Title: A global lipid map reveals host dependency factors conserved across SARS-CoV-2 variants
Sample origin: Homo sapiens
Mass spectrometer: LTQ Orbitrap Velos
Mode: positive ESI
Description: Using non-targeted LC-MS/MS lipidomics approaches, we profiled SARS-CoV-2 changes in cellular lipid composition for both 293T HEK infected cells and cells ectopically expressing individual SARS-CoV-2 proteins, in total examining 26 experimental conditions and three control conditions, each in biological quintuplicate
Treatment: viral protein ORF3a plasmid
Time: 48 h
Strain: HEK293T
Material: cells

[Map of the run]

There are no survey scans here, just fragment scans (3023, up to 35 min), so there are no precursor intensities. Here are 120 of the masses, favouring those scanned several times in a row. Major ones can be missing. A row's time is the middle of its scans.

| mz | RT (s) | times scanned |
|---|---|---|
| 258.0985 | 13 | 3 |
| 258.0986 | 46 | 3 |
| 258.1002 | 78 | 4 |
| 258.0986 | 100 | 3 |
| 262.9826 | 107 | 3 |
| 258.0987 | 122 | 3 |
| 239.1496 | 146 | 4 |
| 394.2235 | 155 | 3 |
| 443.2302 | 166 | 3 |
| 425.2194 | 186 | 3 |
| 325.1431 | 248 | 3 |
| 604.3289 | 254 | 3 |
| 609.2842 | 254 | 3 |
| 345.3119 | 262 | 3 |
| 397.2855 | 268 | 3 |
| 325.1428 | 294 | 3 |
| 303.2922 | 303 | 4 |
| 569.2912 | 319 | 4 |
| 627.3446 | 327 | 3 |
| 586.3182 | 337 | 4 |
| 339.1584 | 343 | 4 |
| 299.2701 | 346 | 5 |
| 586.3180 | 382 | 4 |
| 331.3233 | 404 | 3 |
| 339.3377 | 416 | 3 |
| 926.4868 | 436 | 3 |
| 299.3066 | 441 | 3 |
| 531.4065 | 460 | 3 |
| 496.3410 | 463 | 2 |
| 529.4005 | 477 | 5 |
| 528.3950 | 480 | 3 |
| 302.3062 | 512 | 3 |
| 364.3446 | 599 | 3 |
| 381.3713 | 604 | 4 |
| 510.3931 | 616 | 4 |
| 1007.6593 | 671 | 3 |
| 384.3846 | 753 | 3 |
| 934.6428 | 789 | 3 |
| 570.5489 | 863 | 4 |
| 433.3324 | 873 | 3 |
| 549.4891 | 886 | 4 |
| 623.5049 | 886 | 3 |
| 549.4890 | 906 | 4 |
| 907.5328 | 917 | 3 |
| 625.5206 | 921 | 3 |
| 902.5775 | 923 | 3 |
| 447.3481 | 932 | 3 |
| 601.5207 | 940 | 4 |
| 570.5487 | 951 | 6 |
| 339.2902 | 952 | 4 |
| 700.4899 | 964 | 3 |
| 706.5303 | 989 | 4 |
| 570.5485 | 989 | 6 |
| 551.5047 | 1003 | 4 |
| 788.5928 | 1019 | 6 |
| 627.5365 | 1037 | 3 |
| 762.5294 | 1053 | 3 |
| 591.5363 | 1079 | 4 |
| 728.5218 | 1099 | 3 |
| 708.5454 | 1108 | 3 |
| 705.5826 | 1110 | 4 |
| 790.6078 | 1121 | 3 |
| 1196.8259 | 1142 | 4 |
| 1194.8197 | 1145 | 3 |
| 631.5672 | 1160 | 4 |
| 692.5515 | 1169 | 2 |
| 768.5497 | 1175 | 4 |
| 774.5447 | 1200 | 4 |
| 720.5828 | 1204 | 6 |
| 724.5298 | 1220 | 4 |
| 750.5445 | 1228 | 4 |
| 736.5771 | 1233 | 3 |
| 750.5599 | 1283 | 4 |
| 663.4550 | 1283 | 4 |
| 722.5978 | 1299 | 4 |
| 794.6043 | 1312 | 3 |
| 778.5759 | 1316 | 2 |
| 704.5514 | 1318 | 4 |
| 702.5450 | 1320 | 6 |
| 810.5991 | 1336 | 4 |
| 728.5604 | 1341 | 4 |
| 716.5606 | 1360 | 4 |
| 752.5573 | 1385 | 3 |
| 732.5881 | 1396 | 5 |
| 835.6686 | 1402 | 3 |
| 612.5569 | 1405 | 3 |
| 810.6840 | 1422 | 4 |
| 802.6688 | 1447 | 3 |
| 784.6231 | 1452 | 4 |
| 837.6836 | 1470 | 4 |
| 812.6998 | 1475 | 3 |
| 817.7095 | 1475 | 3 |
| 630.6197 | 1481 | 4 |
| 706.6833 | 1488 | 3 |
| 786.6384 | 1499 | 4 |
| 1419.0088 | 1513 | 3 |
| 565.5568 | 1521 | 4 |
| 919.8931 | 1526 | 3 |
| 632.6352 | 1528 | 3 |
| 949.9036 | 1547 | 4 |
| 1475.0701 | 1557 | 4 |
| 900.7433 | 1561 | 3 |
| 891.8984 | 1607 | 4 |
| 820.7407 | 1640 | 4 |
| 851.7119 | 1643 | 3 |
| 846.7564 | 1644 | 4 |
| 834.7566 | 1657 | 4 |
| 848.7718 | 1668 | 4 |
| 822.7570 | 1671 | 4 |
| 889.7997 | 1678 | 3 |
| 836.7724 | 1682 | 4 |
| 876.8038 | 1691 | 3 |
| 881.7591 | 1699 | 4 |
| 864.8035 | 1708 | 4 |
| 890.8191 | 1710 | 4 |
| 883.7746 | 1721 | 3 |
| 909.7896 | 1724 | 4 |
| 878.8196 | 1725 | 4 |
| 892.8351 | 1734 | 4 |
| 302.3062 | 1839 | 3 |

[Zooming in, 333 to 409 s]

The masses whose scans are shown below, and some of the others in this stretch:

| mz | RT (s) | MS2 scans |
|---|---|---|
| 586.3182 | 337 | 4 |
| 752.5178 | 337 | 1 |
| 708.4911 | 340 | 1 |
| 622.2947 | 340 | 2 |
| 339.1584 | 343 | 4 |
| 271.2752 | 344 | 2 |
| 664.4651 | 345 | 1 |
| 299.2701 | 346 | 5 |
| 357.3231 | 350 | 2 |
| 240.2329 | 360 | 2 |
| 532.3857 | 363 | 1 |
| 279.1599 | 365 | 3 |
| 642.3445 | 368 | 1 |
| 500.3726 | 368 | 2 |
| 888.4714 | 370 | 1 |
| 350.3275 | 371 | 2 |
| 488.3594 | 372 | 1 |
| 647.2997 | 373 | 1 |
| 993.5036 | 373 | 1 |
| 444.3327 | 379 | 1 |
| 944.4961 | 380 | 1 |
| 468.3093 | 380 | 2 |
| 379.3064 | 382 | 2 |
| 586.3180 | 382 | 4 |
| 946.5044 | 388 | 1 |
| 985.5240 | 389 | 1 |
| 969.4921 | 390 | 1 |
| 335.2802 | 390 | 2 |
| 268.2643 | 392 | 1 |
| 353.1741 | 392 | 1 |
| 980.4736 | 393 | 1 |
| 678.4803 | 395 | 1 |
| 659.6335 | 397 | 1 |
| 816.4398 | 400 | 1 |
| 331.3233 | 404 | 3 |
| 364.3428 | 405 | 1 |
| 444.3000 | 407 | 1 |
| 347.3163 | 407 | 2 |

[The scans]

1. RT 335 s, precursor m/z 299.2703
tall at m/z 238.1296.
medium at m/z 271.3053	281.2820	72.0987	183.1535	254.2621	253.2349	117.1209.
Ion formula C17H35N2O2+; adduct and structure open. This scan alone may not settle the call. Much of the strong signal is not assigned to this ion.

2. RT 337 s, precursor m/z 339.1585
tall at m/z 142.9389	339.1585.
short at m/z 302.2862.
Ion formula probably C21H23O4+. Possibly formed in the source.

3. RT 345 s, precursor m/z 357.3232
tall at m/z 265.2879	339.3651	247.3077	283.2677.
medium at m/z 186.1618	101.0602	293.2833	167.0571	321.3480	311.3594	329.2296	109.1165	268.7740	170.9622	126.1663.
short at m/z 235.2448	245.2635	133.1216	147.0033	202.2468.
Low-mass fragments fit 101.0602 C5H9O2+. No confident formula. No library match.

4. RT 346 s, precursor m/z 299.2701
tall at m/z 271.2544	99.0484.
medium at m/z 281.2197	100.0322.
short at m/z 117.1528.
Ion formula C17H35N2O2+; adduct and structure open. This scan alone may not settle the call. Much of the strong signal is not assigned to this ion.

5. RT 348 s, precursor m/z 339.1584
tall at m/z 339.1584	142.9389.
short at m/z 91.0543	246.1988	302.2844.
Ranked ion formulas (unconfirmed): C15H32O2PS2+ 0.11. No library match.

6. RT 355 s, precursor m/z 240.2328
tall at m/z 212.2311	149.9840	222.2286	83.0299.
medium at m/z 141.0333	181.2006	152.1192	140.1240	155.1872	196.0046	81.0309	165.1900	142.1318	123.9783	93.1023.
Ion formula probably C15H30NO+. This scan alone may not settle the call. Much of the strong signal is not assigned to this ion.

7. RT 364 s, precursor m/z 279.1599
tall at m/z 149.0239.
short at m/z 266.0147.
Ion C16H23O4+, likely [M+H]+ of C16H22O4; structure open. Confidence 0.78. Class: Benzene and substituted derivatives.
Annotated peaks:
- 149.0239 C8H5O3+

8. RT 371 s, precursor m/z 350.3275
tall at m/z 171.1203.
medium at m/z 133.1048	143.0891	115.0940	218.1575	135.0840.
Ion formula probably C19H44NO4+. The call may need more than this one scan. Much of the strong signal is not assigned to this ion.

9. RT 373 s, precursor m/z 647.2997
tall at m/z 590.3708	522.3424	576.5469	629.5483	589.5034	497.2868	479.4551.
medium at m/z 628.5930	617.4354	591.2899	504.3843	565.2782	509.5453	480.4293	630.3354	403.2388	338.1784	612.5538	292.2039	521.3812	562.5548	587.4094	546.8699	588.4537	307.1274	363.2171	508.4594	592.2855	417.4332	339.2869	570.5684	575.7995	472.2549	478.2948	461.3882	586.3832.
Ion formula C39H44NaO7+; adduct and structure open. This ion alone may not settle the call.

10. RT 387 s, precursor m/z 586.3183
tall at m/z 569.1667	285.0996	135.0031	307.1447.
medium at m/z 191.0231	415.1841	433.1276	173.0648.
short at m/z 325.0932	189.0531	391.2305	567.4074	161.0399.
Ion formula C36H44NO6+; adduct and structure open. This scan alone may not settle the call. Much of the strong signal is not assigned to this ion.

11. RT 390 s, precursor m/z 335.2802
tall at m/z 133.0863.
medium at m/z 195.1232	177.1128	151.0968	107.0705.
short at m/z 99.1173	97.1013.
Tentatively 2-[2-[2-(2-decoxyethoxy)ethoxy]ethoxy]ethanol, CCCCCCCCCCOCCOCCOCCOCCO or a related isomer (C18H38O5, [M+H]+). Confidence 0.63. Class: Organooxygen compounds.
Annotated peaks:
- 107.0705 C4H11O3+
- 151.0968 C6H15O4+
- 195.1232 C8H19O5+

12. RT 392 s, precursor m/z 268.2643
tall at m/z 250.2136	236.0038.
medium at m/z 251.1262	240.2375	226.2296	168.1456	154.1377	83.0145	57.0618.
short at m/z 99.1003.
Ion formula probably C17H34NO+. This scan alone may not settle the call. Much of the strong signal is not assigned to this ion.

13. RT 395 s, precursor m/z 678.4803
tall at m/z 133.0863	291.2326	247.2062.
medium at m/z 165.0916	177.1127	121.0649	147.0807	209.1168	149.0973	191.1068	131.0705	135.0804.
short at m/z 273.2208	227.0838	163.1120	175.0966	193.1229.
Tentatively CCCCCCCCCc1ccc(OCCOCCOCCOCCOCCOCCOCCOCCOCCOCCO)cc1 or a related isomer (C35H64O11, [M+NH4]+). Confidence 0.53. Class: Phenol ethers.
Structure candidates for C35H64O11 [M+NH4]+, most likely first:
- 34% CCCCCCCCCc1ccc(OCCOCCOCCOCCOCCOCCOCCOCCOCCOCCO)cc1
- 6% CC(C)CC(C)CC(C)c1ccc(OCCOCCOCCOCCOCCOCCOCCOCCOCCOCCO)cc1
- 6% CCC(C)CCC(CC)c1ccc(OCCOCCOCCOCCOCCOCCOCCOCCOCCOCCO)cc1
- 4% CCCCCCC(C)(C)c1ccc(OCCOCCOCCOCCOCCOCCOCCOCCOCCOCCO)cc1
- 3% CC(C)CCCCCCc1ccc(OCCOCCOCCOCCOCCOCCOCCOCCOCCOCCO)cc1
- 47% other
Annotated peaks:
- 121.0649 C8H9O+
- 131.0705 C6H11O3+
- 133.0863 C6H13O3+
- 135.0804 C9H11O+
- 147.0807 C10H11O+
- 149.0973 C10H13O+
- 165.0916 C10H13O2+
- 177.1127 C8H17O4+
- 191.1068 C12H15O2+
- 247.2062 C17H27O+
- 291.2326 C19H31O2+

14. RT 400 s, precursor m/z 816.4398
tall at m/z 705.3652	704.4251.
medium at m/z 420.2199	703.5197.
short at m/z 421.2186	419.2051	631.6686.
Ion formula probably C51H60NO8+. The selected precursor is its M+2 isotope peak.

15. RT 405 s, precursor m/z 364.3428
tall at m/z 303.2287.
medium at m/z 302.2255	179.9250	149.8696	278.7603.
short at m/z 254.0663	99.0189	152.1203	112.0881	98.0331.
Ion formula probably C20H46NO4+. This ion alone may not settle the call. Much of the strong signal is not assigned to this ion.

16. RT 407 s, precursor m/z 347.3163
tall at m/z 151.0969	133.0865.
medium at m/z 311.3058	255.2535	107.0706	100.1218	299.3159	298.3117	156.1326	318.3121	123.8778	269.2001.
Ion C20H43O4+, likely [M+H]+ of C20H42O4; structure open. This scan alone may not settle the call. Confidence 0.76.
Structure candidates for C20H42O4 [M+H]+, most likely first:
- 24% 2-[2-(2-tetradecoxyethoxy)ethoxy]ethanol, CCCCCCCCCCCCCCOCCOCCOCCO
- 7% 2-[2-(2-tetradecan-2-yloxyethoxy)ethoxy]ethanol, CCCCCCCCCCCCC(C)OCCOCCOCCO
- 3% 2-[2-(2-tetradecan-5-yloxyethoxy)ethoxy]ethanol, CCCCCCCCCC(CCCC)OCCOCCOCCO
- 3% 1-(3-hydroxypropoxy)-3-tetradecoxypropan-2-ol, CCCCCCCCCCCCCCOCC(O)COCCCO
- 63% other
Annotated peaks:
- 107.0706 C4H11O3+
- 151.0969 C6H15O4+

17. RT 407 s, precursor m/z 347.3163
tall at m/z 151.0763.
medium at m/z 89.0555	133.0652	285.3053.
Ion formula probably C20H43O4+. This scan alone may not settle the call.

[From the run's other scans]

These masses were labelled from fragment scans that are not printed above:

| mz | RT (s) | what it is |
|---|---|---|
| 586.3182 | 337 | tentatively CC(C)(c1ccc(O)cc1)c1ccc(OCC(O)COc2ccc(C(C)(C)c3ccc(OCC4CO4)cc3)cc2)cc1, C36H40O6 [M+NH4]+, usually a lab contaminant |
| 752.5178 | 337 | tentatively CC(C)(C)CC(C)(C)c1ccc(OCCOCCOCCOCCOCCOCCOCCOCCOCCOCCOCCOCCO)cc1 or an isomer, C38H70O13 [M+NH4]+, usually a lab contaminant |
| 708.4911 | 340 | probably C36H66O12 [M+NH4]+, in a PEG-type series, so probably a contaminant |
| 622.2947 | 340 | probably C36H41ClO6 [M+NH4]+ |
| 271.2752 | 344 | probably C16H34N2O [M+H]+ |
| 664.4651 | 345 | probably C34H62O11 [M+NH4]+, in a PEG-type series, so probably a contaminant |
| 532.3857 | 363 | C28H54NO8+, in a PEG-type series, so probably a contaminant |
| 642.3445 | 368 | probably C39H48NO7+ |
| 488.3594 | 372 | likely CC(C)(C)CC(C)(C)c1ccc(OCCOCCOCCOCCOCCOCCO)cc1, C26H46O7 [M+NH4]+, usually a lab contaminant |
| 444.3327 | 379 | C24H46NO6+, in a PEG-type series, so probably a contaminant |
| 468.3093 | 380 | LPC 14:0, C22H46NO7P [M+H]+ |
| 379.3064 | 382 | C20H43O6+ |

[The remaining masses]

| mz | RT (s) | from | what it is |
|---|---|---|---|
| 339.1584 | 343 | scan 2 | tentatively C21H23O4+ |
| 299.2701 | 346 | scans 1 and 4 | probably C17H35N2O2+ (the spectrum may be mixed) |
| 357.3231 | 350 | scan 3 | unknown |
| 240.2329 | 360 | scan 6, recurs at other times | tentatively C15H30NO+ (the spectrum may be mixed) (perhaps background, or a peak's tail) |
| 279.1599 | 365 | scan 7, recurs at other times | probably C16H22O4 [M+H]+ (perhaps background, or a peak's tail) |
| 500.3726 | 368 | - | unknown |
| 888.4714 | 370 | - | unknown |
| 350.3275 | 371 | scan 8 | tentatively C19H44NO4+ (the spectrum may be mixed) |
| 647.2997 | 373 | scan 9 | probably C39H44NaO7+ |
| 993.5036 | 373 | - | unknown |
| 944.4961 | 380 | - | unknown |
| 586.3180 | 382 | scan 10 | probably C36H44NO6+ (the spectrum may be mixed) |
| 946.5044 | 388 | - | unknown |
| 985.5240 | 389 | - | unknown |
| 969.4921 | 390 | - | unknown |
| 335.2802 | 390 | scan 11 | tentatively 2-[2-[2-(2-decoxyethoxy)ethoxy]ethoxy]ethanol or an isomer, C18H38O5 [M+H]+, usually a lab contaminant |
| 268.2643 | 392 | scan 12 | tentatively C17H34NO+ (the spectrum may be mixed) |
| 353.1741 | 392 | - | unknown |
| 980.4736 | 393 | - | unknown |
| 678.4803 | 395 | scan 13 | tentatively CCCCCCCCCc1ccc(OCCOCCOCCOCCOCCOCCOCCOCCOCCOCCO)cc1 or an isomer, C35H64O11 [M+NH4]+, usually a lab contaminant |
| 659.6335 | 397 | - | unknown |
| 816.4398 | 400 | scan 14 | perhaps an isotope peak of C51H60NO8+ |
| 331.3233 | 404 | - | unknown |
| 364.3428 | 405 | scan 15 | tentatively C20H46NO4+ (the spectrum may be mixed) |
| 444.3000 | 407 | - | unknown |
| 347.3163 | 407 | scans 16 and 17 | probably C20H42O4 [M+H]+ |